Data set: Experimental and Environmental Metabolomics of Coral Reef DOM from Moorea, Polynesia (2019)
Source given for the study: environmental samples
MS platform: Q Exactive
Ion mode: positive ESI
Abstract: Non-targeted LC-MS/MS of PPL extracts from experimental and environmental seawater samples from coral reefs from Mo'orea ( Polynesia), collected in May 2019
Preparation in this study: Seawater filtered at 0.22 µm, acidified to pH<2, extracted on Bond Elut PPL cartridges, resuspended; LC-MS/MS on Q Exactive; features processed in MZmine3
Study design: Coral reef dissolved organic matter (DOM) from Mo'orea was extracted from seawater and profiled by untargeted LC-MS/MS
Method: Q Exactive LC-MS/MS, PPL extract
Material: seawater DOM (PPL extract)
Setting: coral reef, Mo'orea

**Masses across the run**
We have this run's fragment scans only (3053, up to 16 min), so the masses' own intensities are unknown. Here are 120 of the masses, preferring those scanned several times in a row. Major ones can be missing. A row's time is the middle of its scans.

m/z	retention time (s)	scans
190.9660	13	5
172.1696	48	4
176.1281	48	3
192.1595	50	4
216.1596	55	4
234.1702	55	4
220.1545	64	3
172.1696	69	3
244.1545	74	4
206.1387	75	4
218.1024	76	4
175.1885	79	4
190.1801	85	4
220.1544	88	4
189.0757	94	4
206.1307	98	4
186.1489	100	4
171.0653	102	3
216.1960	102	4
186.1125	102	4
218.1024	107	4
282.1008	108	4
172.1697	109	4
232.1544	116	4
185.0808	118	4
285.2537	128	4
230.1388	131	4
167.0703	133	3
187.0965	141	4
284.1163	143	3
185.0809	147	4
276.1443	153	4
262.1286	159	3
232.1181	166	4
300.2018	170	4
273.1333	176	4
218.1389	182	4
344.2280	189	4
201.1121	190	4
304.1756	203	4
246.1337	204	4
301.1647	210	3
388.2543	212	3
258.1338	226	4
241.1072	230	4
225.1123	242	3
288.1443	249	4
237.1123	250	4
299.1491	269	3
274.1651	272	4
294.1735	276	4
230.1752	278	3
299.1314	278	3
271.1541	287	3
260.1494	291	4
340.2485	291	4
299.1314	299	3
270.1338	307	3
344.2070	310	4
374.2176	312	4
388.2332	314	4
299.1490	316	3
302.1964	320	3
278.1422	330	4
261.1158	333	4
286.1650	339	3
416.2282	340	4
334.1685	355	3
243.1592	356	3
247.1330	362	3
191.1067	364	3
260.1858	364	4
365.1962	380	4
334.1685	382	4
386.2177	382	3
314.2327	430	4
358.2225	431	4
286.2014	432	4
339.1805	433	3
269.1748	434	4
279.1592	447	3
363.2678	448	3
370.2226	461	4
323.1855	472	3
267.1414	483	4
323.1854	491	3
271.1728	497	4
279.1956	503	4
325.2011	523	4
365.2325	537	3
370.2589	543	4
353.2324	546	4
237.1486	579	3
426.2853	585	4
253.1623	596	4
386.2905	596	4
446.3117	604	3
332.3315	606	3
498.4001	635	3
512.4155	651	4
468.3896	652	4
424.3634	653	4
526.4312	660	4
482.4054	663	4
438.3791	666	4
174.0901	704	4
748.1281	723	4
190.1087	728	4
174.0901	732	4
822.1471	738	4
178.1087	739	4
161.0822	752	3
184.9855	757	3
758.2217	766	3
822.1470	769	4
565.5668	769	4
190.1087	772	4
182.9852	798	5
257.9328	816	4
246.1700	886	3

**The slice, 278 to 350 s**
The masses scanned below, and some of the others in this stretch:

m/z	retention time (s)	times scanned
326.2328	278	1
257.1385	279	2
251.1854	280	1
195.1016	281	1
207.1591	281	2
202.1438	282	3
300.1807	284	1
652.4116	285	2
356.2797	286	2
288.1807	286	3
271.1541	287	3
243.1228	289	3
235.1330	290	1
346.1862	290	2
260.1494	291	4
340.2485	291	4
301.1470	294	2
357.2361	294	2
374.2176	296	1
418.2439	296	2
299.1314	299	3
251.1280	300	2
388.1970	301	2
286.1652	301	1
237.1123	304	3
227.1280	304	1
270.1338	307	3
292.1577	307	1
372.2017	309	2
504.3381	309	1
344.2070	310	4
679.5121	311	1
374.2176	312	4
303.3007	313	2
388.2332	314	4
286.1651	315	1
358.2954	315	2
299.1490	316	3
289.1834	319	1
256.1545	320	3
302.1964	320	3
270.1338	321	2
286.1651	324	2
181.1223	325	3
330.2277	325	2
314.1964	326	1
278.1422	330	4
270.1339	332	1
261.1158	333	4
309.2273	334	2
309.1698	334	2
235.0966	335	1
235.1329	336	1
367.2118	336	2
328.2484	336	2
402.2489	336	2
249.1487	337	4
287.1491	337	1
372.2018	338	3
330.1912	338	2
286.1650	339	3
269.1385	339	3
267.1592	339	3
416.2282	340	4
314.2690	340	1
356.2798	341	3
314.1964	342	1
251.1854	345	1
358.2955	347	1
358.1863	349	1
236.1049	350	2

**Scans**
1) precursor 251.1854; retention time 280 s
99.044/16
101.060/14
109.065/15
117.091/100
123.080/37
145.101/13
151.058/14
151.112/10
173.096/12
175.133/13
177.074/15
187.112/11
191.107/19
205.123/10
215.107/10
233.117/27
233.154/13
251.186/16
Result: Likely formula C12H26O5 ([M+H]+, ion C12H27O5+). Estimated probability 0.95. Class: Organooxygen compounds.
Fragment ions: 251.186 C12H27O5+ precursor | 175.133 C9H19O3+ (C3H8O2 lost) | 151.112 C10H15O+ | 117.091 C6H13O2+ | 109.065 C7H9O+ | 101.060 C5H9O2+ | 99.044 C5H7O2+

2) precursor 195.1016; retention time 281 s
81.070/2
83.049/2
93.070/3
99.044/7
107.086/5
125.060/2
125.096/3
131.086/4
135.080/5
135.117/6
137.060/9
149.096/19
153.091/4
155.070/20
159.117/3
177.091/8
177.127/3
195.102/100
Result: Composition C11H15O3+; not identified further. Possibly formed in the source. Estimated probability 1.00.
Fragment ions: 195.102 C11H15O3+ precursor | 177.091 C11H13O2+ (H2O lost) | 155.070 C8H11O3+ (C3H4 lost) | 153.091 C9H13O2+ (C2H2O lost) | 137.060 C8H9O2+ (C3H6O lost) | 131.086 C10H11+ (CH2O2 + H2O lost) | 125.096 C8H13O+ (C3H2O2 lost) | 125.060 C7H9O2+ (C4H6O lost) | 107.086 C8H11+ (C3H4O3 lost) | 99.044 C5H7O2+ (C6H8O lost) | 93.070 C7H9+ | 83.049 C5H7O+ | 81.070 C6H9+

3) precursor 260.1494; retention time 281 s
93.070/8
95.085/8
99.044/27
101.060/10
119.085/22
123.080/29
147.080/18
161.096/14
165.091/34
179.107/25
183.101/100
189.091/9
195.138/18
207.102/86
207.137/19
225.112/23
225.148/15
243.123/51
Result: Composition C12H22NO5+; not identified further. Estimated probability 1.00.
Fragment ions: 243.123 C12H19O5+ (NH3 lost) | 225.112 C12H17O4+ (H2O + NH3 lost) | 207.102 C12H15O3+ (2 H2O + NH3 lost) | 189.091 C12H13O2+ | 183.101 C10H15O3+ (C2H7NO2 lost) | 179.107 C11H15O2+ | 165.091 C10H13O2+ | 161.096 C11H13O+ | 147.080 C10H11O+ | 119.085 C9H11+ | 101.060 C5H9O2+ | 99.044 C5H7O2+ | 95.085 C7H11+ | 93.070 C7H9+

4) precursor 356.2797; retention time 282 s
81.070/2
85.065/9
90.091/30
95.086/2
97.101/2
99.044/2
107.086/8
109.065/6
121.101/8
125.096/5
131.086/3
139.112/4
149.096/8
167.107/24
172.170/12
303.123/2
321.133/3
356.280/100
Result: Best ion formula, uncertain: C20H38NO4+. Estimated probability 0.84.
Fragment ions: 356.280 C20H38NO4+ precursor | 172.170 C10H22NO+ | 167.107 C10H15O2+ | 139.112 C9H15O+ | 131.086 C10H11+ | 125.096 C8H13O+ | 109.065 C7H9O+ | 107.086 C8H11+ | 99.044 C5H7O2+ | 97.101 C7H13+ | 95.086 C7H11+ | 90.091 C4H12NO+ | 85.065 C5H9O+ | 81.070 C6H9+

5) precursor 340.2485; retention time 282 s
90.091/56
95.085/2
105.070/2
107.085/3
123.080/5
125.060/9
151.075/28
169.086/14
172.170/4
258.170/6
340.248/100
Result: Best ion formula, uncertain: C19H34NO4+. Estimated probability 0.63.
Fragment ions: 340.248 C19H34NO4+ precursor | 258.170 C13H24NO4+ (C6H10 lost) | 172.170 C10H22NO+ | 169.086 C9H13O3+ | 151.075 C9H11O2+ | 125.060 C7H9O2+ | 107.085 C8H11+ | 105.070 C8H9+ | 90.091 C4H12NO+

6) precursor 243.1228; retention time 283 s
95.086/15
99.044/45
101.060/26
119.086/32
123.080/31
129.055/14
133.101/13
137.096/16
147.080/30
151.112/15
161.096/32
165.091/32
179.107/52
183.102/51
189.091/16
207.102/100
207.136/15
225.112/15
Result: Composition C12H19O5+; not identified further. Estimated probability 1.00.
Fragment ions: 225.112 C12H17O4+ (H2O lost) | 207.102 C12H15O3+ (2 H2O lost) | 189.091 C12H13O2+ (3 H2O lost) | 183.102 C10H15O3+ (C2H4O2 lost) | 179.107 C11H15O2+ (CH2O2 + H2O lost) | 165.091 C10H13O2+ (C2H6O3 lost) | 161.096 C11H13O+ | 151.112 C10H15O+ (C2H4O4 lost) | 147.080 C10H11O+ | 137.096 C9H13O+ | 129.055 C6H9O3+ | 119.086 C9H11+ | 101.060 C5H9O2+ | 99.044 C5H7O2+ | 95.086 C7H11+

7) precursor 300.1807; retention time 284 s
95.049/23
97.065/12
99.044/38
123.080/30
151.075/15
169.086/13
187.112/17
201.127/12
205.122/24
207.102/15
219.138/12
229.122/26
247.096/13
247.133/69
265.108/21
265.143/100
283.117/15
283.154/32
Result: Likely formula C15H22O5 ([M+NH4]+, ion C15H26NO5+). Estimated probability 0.98.
Fragment ions: 283.154 C15H23O5+ (NH3 lost) | 265.143 C15H21O4+ (H2O + NH3 lost) | 247.133 C15H19O3+ (2 H2O + NH3 lost) | 229.122 C15H17O2+ | 219.138 C14H19O2+ | 207.102 C12H15O3+ | 205.122 C13H17O2+ | 201.127 C14H17O+ | 187.112 C13H15O+ | 169.086 C9H13O3+ | 151.075 C9H11O2+ | 99.044 C5H7O2+ | 97.065 C6H9O+ | 95.049 C6H7O+

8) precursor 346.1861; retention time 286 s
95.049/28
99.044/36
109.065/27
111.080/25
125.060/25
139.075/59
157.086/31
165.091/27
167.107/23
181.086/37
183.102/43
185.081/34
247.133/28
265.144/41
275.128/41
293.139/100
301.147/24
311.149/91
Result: Likely formula C16H24O7 ([M+NH4]+, ion C16H28NO7+). Estimated probability 0.99.
Fragment ions: 311.149 C16H23O6+ (H2O + NH3 lost) | 293.139 C16H21O5+ (2 H2O + NH3 lost) | 275.128 C16H19O4+ | 265.144 C15H21O4+ | 247.133 C15H19O3+ | 185.081 C9H13O4+ | 183.102 C10H15O3+ | 181.086 C10H13O3+ | 167.107 C10H15O2+ | 165.091 C10H13O2+ | 157.086 C8H13O3+ | 139.075 C8H11O2+ | 125.060 C7H9O2+ | 111.080 C7H11O+ | 109.065 C7H9O+ | 99.044 C5H7O2+ | 95.049 C6H7O+

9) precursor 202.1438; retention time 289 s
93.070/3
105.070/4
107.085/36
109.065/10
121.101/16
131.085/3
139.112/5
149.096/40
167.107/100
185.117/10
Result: Level 3: related to the [M+NH4]+ ion of gamma-Decalactone, CCCCCCC1CCC(=O)O1, with +O -H2 (+13.9793 Da). So [M+NH4]+ of C10H16O3. The link is tentative.
Fragment ions: 185.117 C10H17O3+ (NH3 lost) | 167.107 C10H15O2+ (H2O + NH3 lost) | 109.065 C7H9O+ | 107.085 C8H11+ | 93.070 C7H9+

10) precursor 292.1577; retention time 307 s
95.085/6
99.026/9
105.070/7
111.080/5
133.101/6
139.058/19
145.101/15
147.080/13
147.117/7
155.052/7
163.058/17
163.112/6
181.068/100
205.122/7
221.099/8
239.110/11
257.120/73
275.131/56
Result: Composition C13H26NO4S+; not identified further. Estimated probability 0.99.
Fragment ions: 275.131 C13H23O4S+ (NH3 lost) | 257.120 C13H21O3S+ (H2O + NH3 lost) | 239.110 C13H19O2S+ (2 H2O + NH3 lost) | 221.099 C13H17OS+ | 205.122 C13H17O2+ | 181.068 C10H13OS+ | 163.112 C11H15O+ | 163.058 C10H11S+ | 155.052 C8H11OS+ | 147.117 C11H15+ | 147.080 C10H11O+ | 145.101 C11H13+ | 139.058 C8H11S+ | 111.080 C7H11O+ | 105.070 C8H9+ | 99.026 C5H7S+ | 95.085 C7H11+

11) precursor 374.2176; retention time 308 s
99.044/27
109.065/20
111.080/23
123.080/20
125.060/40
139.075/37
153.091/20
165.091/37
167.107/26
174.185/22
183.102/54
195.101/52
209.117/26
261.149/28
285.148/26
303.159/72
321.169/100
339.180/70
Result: Composition C18H32NO7+; not identified further. Estimated probability 1.00.
Fragment ions: 339.180 C18H27O6+ (H2O + NH3 lost) | 321.169 C18H25O5+ (2 H2O + NH3 lost) | 303.159 C18H23O4+ | 285.148 C18H21O3+ | 261.149 C16H21O3+ | 209.117 C12H17O3+ | 195.101 C11H15O3+ | 183.102 C10H15O3+ | 174.185 C10H24NO+ | 167.107 C10H15O2+ | 165.091 C10H13O2+ | 153.091 C9H13O2+ | 139.075 C8H11O2+ | 125.060 C7H9O2+ | 111.080 C7H11O+ | 109.065 C7H9O+ | 99.044 C5H7O2+

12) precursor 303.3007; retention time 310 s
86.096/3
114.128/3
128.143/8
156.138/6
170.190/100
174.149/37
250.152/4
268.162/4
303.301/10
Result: Likely formula C17H38N2O2 ([M+H]+, ion C17H39N2O2+). Estimated probability 0.94.
Fragment ions: 303.301 C17H39N2O2+ precursor | 174.149 C9H20NO2+ | 170.190 C11H24N+ | 156.138 C9H18NO+ | 128.143 C8H18N+
Candidates for C17H38N2O2 [M+H]+, with the chance of each: CCCCN(CCCC)CC(C)N(CC(C)O)CC(C)O, p=11% | CCCCN(CCCC)C(C)CN(CC(C)O)CC(C)O, p=3% | CCCCN(CCCC)C(CC)N(CC(C)O)CC(C)O (in silico), p=3% | CCCCN(CCCC)CCCN(CC(C)O)CC(C)O, p=3% | other, p=80%

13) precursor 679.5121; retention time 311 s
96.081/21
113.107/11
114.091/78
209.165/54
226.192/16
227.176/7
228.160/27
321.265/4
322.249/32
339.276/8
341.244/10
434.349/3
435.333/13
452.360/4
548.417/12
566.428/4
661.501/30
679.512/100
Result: Composition C36H67N6O6+; not identified further. Estimated probability 0.90. Class: Lactams.
Fragment ions: 679.512 C36H67N6O6+ precursor | 661.501 C36H65N6O5+ (H2O lost) | 566.428 C30H56N5O5+ | 548.417 C30H54N5O4+ | 452.360 C24H46N5O3+ | 435.333 C24H43N4O3+ | 341.244 C18H33N2O4+ | 339.276 C18H35N4O2+ | 322.249 C18H32N3O2+ | 321.265 C18H33N4O+ | 228.160 C12H22NO3+ | 227.176 C12H23N2O2+ | 226.192 C12H24N3O+ | 209.165 C12H21N2O+ | 114.091 C6H12NO+ | 113.107 C6H13N2+ | 96.081 C6H10N+

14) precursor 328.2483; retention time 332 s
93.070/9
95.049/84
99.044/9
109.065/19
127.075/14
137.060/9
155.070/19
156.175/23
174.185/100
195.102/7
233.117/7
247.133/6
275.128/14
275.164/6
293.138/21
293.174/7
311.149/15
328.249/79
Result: Best ion formula, uncertain: C18H34NO4+. Estimated probability 0.83.
Fragment ions: 328.249 C18H34NO4+ precursor | 174.185 C10H24NO+ | 156.175 C10H22N+ | 155.070 C8H11O3+ | 137.060 C8H9O2+ | 127.075 C7H11O2+ | 109.065 C7H9O+ | 99.044 C5H7O2+ | 95.049 C6H7O+ | 93.070 C7H9+

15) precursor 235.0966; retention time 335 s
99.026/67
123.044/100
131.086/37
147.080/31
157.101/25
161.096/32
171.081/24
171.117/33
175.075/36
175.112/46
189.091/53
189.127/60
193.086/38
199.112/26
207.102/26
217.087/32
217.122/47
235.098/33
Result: Composition C13H15O4+; not identified further. Estimated probability 1.00.
Fragment ions: 235.098 C13H15O4+ precursor | 217.087 C13H13O3+ (H2O lost) | 207.102 C12H15O3+ (CO lost) | 193.086 C11H13O3+ (C2H2O lost) | 189.091 C12H13O2+ (CH2O2 lost) | 175.075 C11H11O2+ (C2H4O2 lost) | 171.081 C12H11O+ (CH2O2 + H2O lost) | 161.096 C11H13O+ (C2H2O3 lost) | 157.101 C12H13+ (CH2O4 lost) | 147.080 C10H11O+ (C3H4O3 lost) | 131.086 C10H11+ | 123.044 C7H7O2+

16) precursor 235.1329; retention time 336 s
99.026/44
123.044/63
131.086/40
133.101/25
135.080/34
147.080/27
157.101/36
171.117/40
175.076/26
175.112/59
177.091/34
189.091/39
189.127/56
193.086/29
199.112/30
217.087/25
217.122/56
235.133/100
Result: Composition C14H19O3+; not identified further. Estimated probability 1.00.
Fragment ions: 235.133 C14H19O3+ precursor | 217.122 C14H17O2+ (H2O lost) | 199.112 C14H15O+ (2 H2O lost) | 193.086 C11H13O3+ (C3H6 lost) | 189.127 C13H17O+ (CH2O2 lost) | 189.091 C12H13O2+ (C2H6O lost) | 177.091 C11H13O2+ (C3H6O lost) | 175.112 C12H15O+ (C2H4O2 lost) | 175.076 C11H11O2+ (C3H8O lost) | 171.117 C13H15+ (CH2O2 + H2O lost) | 157.101 C12H13+ (C2H6O3 lost) | 147.080 C10H11O+ (C4H8O2 lost) | 131.086 C10H11+ | 123.044 C7H7O2+

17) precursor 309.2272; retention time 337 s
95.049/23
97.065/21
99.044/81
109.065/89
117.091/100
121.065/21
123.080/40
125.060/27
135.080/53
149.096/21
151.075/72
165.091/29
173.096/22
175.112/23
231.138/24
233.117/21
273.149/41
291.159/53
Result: Likely formula C15H32O6 ([M+H]+, ion C15H33O6+). Estimated probability 0.93.
Fragment ions: 165.091 C10H13O2+ | 151.075 C9H11O2+ | 125.060 C7H9O2+ | 121.065 C8H9O+ | 117.091 C6H13O2+ | 109.065 C7H9O+ | 99.044 C5H7O2+ | 97.065 C6H9O+ | 95.049 C6H7O+

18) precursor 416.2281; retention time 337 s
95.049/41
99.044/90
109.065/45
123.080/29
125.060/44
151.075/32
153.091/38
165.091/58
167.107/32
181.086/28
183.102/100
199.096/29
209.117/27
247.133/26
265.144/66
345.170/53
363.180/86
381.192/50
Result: Composition C20H34NO8+; not identified further. Estimated probability 0.99.
Fragment ions: 363.180 C20H27O6+ (2 H2O + NH3 lost) | 345.170 C20H25O5+ | 265.144 C15H21O4+ | 209.117 C12H17O3+ | 199.096 C10H15O4+ | 183.102 C10H15O3+ | 181.086 C10H13O3+ | 167.107 C10H15O2+ | 165.091 C10H13O2+ | 153.091 C9H13O2+ | 151.075 C9H11O2+ | 125.060 C7H9O2+ | 109.065 C7H9O+ | 99.044 C5H7O2+ | 95.049 C6H7O+

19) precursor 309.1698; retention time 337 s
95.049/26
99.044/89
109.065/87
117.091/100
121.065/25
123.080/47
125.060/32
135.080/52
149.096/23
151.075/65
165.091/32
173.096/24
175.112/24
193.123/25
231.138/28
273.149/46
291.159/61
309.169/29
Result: Composition C17H25O5+; not identified further. Estimated probability 0.99.
Fragment ions: 309.169 C17H25O5+ precursor | 291.159 C17H23O4+ (H2O lost) | 273.149 C17H21O3+ (2 H2O lost) | 231.138 C15H19O2+ (C2H6O3 lost) | 193.123 C12H17O2+ | 175.112 C12H15O+ | 173.096 C12H13O+ | 165.091 C10H13O2+ | 151.075 C9H11O2+ | 125.060 C7H9O2+ | 121.065 C8H9O+ | 117.091 C6H13O2+ | 109.065 C7H9O+ | 99.044 C5H7O2+ | 95.049 C6H7O+

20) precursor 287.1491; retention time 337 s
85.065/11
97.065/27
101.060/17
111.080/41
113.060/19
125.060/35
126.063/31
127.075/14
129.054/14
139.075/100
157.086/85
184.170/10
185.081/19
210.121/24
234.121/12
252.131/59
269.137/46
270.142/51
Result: Likely formula C14H22O6 ([M+H]+, ion C14H23O6+). Estimated probability 0.75.
Fragment ions: 185.081 C9H13O4+ | 157.086 C8H13O3+ | 139.075 C8H11O2+ | 129.054 C6H9O3+ | 127.075 C7H11O2+ | 125.060 C7H9O2+ | 113.060 C6H9O2+ | 111.080 C7H11O+ | 101.060 C5H9O2+ | 97.065 C6H9O+ | 85.065 C5H9O+
Candidates for C14H22O6 [M+H]+, with the chance of each: 1-(5-oxooxolan-2-yl)ethyl (E)-4,7-dihydroxyoct-2-enoate, CC(O)CCC(O)C=CC(=O)OC(C)C1CCC(=O)O1, p=10% | other, p=90%

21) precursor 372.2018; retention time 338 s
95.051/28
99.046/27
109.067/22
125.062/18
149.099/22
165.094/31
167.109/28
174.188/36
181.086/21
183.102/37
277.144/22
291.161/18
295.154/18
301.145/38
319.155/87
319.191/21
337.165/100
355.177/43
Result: Composition C18H30NO7+; not identified further. This scan alone may not settle the call.

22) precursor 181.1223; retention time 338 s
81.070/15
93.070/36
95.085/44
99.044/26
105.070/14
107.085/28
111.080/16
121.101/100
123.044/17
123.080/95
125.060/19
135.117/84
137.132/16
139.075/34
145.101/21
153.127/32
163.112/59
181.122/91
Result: Formula C11H16O2, ion [M+H]+. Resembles Dihydroactinidiolide (CC1(C)CCCC2(C)OC(=O)C=C12) but not peak for peak; possibly an isomer. (Benzofurans).
Fragment ions: 181.122 C11H17O2+ precursor | 163.112 C11H15O+ (H2O lost) | 153.127 C10H17O+ (CO lost) | 145.101 C11H13+ (2 H2O lost) | 139.075 C8H11O2+ (C3H6 lost) | 137.132 C10H17+ (CO2 lost) | 135.117 C10H15+ (CH2O2 lost) | 125.060 C7H9O2+ (C4H8 lost) | 107.085 C8H11+ (C3H6O2 lost) | 105.070 C8H9+ (C3H8O2 lost) | 95.085 C7H11+ (C4H6O2 lost) | 93.070 C7H9+ (C4H8O2 lost) | 81.070 C6H9+

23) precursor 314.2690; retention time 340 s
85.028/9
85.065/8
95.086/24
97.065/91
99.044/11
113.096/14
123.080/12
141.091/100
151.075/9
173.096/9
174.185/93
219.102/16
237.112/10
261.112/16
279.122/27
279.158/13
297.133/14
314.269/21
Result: Composition C18H36NO3+; not identified further. Estimated probability 0.98.
Fragment ions: 314.269 C18H36NO3+ precursor | 174.185 C10H24NO+ | 151.075 C9H11O2+ | 141.091 C8H13O2+ | 113.096 C7H13O+ | 99.044 C5H7O2+ | 97.065 C6H9O+ | 95.086 C7H11+ | 85.065 C5H9O+ | 85.028 C4H5O2+

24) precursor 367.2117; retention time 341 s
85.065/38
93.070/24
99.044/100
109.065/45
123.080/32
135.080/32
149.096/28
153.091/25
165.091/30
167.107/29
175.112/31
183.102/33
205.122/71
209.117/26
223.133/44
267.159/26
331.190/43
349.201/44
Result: Composition C20H31O6+; not identified further. Estimated probability 0.97.
Fragment ions: 349.201 C20H29O5+ (H2O lost) | 331.190 C20H27O4+ (2 H2O lost) | 267.159 C15H23O4+ | 223.133 C13H19O3+ | 209.117 C12H17O3+ | 205.122 C13H17O2+ | 183.102 C10H15O3+ | 175.112 C12H15O+ | 167.107 C10H15O2+ | 165.091 C10H13O2+ | 153.091 C9H13O2+ | 109.065 C7H9O+ | 99.044 C5H7O2+ | 93.070 C7H9+ | 85.065 C5H9O+

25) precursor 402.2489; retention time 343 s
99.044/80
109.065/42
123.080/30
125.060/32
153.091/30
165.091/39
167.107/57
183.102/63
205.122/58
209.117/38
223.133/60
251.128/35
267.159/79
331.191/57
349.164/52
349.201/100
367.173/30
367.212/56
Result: Likely formula C20H32O7 ([M+NH4]+, ion C20H36NO7+). Estimated probability 0.90.
Fragment ions: 367.212 C20H31O6+ (H2O + NH3 lost) | 349.201 C20H29O5+ (2 H2O + NH3 lost) | 331.191 C20H27O4+ | 267.159 C15H23O4+ | 223.133 C13H19O3+ | 209.117 C12H17O3+ | 205.122 C13H17O2+ | 183.102 C10H15O3+ | 167.107 C10H15O2+ | 165.091 C10H13O2+ | 153.091 C9H13O2+ | 125.060 C7H9O2+ | 109.065 C7H9O+ | 99.044 C5H7O2+

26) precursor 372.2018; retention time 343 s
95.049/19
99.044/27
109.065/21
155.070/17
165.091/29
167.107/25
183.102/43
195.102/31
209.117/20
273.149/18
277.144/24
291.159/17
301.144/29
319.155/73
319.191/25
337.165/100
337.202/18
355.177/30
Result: Likely formula C18H26O7 ([M+NH4]+, ion C18H30NO7+). Estimated probability 0.98.
Fragment ions: 337.165 C18H25O6+ (H2O + NH3 lost) | 319.155 C18H23O5+ (2 H2O + NH3 lost) | 301.144 C18H21O4+ | 291.159 C17H23O4+ | 277.144 C16H21O4+ | 273.149 C17H21O3+ | 209.117 C12H17O3+ | 195.102 C11H15O3+ | 183.102 C10H15O3+ | 167.107 C10H15O2+ | 165.091 C10H13O2+ | 155.070 C8H11O3+ | 109.065 C7H9O+ | 99.044 C5H7O2+ | 95.049 C6H7O+

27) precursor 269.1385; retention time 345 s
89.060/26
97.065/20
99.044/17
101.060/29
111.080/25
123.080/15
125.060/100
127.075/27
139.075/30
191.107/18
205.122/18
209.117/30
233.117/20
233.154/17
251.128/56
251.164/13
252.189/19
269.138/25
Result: Composition C14H21O5+; not identified further. Estimated probability 0.98.
Fragment ions: 269.138 C14H21O5+ precursor | 251.128 C14H19O4+ (H2O lost) | 233.117 C14H17O3+ (2 H2O lost) | 209.117 C12H17O3+ (C2H4O2 lost) | 205.122 C13H17O2+ (CH2O2 + H2O lost) | 191.107 C12H15O2+ (C2H6O3 lost) | 139.075 C8H11O2+ | 127.075 C7H11O2+ | 125.060 C7H9O2+ | 111.080 C7H11O+ | 101.060 C5H9O2+ | 99.044 C5H7O2+ | 97.065 C6H9O+ | 89.060 C4H9O2+

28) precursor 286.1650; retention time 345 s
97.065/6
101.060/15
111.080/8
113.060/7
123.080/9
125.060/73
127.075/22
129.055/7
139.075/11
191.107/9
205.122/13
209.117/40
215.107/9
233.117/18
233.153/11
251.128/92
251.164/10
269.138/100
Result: Likely formula C14H20O5 ([M+NH4]+, ion C14H24NO5+). Estimated probability 0.99.
Fragment ions: 269.138 C14H21O5+ (NH3 lost) | 251.128 C14H19O4+ (H2O + NH3 lost) | 233.117 C14H17O3+ (2 H2O + NH3 lost) | 215.107 C14H15O2+ | 209.117 C12H17O3+ (C2H7NO2 lost) | 205.122 C13H17O2+ | 191.107 C12H15O2+ | 139.075 C8H11O2+ | 129.055 C6H9O3+ | 127.075 C7H11O2+ | 125.060 C7H9O2+ | 113.060 C6H9O2+ | 111.080 C7H11O+ | 101.060 C5H9O2+ | 97.065 C6H9O+
Candidates for C14H20O5 [M+NH4]+, with the chance of each: CC1(C2CCC(C3(C)CCC(=O)O3)O2)CCC(=O)O1, p=47% | other, p=53%

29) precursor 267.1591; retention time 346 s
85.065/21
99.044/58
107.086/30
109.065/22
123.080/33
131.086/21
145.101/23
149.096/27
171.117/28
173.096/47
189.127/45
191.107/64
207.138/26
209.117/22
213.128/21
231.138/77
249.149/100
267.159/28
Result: Composition C15H23O4+; not identified further. Estimated probability 1.00.
Fragment ions: 267.159 C15H23O4+ precursor | 249.149 C15H21O3+ (H2O lost) | 231.138 C15H19O2+ (2 H2O lost) | 213.128 C15H17O+ (3 H2O lost) | 209.117 C12H17O3+ (C3H6O lost) | 207.138 C13H19O2+ (C2H4O2 lost) | 191.107 C12H15O2+ (C3H8O2 lost) | 189.127 C13H17O+ (C2H6O3 lost) | 173.096 C12H13O+ | 171.117 C13H15+ | 145.101 C11H13+ | 131.086 C10H11+ | 109.065 C7H9O+ | 107.086 C8H11+ | 99.044 C5H7O2+ | 85.065 C5H9O+

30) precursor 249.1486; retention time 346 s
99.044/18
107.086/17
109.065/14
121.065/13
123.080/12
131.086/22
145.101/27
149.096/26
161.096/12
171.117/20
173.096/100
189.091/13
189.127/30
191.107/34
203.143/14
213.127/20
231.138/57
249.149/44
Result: Composition C15H21O3+; not identified further. Estimated probability 1.00.
Fragment ions: 249.149 C15H21O3+ precursor | 231.138 C15H19O2+ (H2O lost) | 213.127 C15H17O+ (2 H2O lost) | 203.143 C14H19O+ (CH2O2 lost) | 191.107 C12H15O2+ (C3H6O lost) | 189.127 C13H17O+ (C2H4O2 lost) | 189.091 C12H13O2+ (C3H8O lost) | 173.096 C12H13O+ (C3H8O2 lost) | 171.117 C13H15+ (C2H6O3 lost) | 161.096 C11H13O+ (C4H8O2 lost) | 145.101 C11H13+ | 131.086 C10H11+ | 121.065 C8H9O+ | 109.065 C7H9O+ | 107.086 C8H11+ | 99.044 C5H7O2+

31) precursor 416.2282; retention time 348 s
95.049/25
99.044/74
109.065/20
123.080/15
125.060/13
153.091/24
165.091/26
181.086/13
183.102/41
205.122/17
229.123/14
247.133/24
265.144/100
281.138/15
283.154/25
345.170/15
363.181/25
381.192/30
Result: Likely formula C20H30O8 ([M+NH4]+, ion C20H34NO8+). Estimated probability 0.97.
Fragment ions: 381.192 C20H29O7+ (H2O + NH3 lost) | 363.181 C20H27O6+ (2 H2O + NH3 lost) | 345.170 C20H25O5+ | 283.154 C15H23O5+ | 281.138 C15H21O5+ | 265.144 C15H21O4+ | 205.122 C13H17O2+ | 183.102 C10H15O3+ | 181.086 C10H13O3+ | 165.091 C10H13O2+ | 153.091 C9H13O2+ | 125.060 C7H9O2+ | 109.065 C7H9O+ | 99.044 C5H7O2+ | 95.049 C6H7O+

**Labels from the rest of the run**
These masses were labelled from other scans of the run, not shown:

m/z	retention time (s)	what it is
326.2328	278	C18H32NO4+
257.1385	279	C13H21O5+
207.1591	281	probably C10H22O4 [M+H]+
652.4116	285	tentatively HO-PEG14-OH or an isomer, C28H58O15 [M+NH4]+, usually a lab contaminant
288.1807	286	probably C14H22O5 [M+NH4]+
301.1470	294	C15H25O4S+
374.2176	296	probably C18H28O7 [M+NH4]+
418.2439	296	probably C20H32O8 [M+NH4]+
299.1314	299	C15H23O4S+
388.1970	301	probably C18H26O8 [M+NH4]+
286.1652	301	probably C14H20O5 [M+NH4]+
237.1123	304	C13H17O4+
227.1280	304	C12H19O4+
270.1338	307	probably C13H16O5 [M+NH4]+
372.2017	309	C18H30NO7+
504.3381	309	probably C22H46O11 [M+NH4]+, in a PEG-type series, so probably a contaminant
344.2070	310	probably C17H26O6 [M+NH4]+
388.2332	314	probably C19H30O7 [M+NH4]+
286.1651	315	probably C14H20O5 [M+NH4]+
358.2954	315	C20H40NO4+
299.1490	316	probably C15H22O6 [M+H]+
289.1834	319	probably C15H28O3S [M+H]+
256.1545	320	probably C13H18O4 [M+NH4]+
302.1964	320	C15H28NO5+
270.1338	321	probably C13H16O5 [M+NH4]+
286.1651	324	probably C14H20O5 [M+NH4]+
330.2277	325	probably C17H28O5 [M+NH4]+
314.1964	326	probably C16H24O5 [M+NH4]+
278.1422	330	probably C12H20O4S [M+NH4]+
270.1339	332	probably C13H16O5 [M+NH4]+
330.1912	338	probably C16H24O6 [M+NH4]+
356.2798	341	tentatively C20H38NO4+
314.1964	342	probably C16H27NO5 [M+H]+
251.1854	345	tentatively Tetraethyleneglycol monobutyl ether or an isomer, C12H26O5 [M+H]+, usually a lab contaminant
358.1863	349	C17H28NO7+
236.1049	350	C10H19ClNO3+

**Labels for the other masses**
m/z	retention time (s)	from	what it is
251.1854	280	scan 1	probably C12H26O5 [M+H]+
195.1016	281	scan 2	C11H15O3+
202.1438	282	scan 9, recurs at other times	probably C10H16O3 [M+NH4]+ (perhaps background, or a peak's tail)
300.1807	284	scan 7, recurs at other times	probably C15H22O5 [M+NH4]+ (perhaps background, or a peak's tail)
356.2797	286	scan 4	tentatively C20H38NO4+
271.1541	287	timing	probably [M+H]+ of the molecule that gives 288.1807 (C14H22O5)
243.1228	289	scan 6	C12H19O5+
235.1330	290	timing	probably [M+H-2H2O]+ of the molecule that gives 288.1807 (C14H22O5)
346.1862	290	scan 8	probably C16H24O7 [M+NH4]+
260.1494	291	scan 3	C12H22NO5+
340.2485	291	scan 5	tentatively C19H34NO4+
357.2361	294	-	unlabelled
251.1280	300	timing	probably [M+H-H2O]+ of the molecule that gives 286.1652 (C14H20O5)
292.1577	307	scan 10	C13H26NO4S+
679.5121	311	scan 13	C36H67N6O6+
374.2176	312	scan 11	C18H32NO7+
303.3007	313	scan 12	probably C17H38N2O2 [M+H]+
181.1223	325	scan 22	tentatively Dihydroactinidiolide or an isomer, C11H16O2 [M+H]+
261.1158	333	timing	probably [M+H]+ of the molecule that gives 278.1422 (C12H20O4S)
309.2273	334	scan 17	probably C15H32O6 [M+H]+
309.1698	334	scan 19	C17H25O5+
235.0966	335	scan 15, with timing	probably [M+H-H2O]+ of the molecule that gives 270.1339 (C13H16O5)
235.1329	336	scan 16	C14H19O3+
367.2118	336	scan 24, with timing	probably [M+H-H2O]+ of the molecule that gives 402.2489 (C20H32O7)
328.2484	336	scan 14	tentatively C18H34NO4+
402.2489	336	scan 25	probably C20H32O7 [M+NH4]+
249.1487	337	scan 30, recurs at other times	C15H21O3+ (perhaps background, or a peak's tail)
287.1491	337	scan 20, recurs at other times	probably C14H22O6 [M+H]+ (perhaps background, or a peak's tail)
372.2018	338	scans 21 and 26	probably C18H26O7 [M+NH4]+
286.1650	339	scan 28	probably C14H20O5 [M+NH4]+
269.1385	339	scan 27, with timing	probably [M+H]+ of the molecule that gives 286.1650 (C14H20O5)
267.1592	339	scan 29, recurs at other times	C15H23O4+ (perhaps background, or a peak's tail)
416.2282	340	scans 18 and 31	probably C20H30O8 [M+NH4]+
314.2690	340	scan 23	C18H36NO3+
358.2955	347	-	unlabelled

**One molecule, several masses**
- At 286 s, 3 masses probably come from one molecule, C14H22O5: 288.1807 [M+NH4]+, 271.1541 [M+H]+ and 235.1330 [M+H-2H2O]+.
- At 301 s, 2 masses probably come from one molecule, C14H20O5: 286.1652 [M+NH4]+ and 251.1280 [M+H-H2O]+.
- At 330 s, 2 masses probably come from one molecule, C12H20O4S: 278.1422 [M+NH4]+ and 261.1158 [M+H]+.
- At 332 s, 2 masses probably come from one molecule, C13H16O5: 270.1339 [M+NH4]+ and 235.0966 [M+H-H2O]+.
- At 336 s, 2 masses probably come from one molecule, C20H32O7: 402.2489 [M+NH4]+ and 367.2118 [M+H-H2O]+.
- At 339 s, 2 masses probably come from one molecule, C14H20O5: 286.1650 [M+NH4]+ and 269.1385 [M+H]+.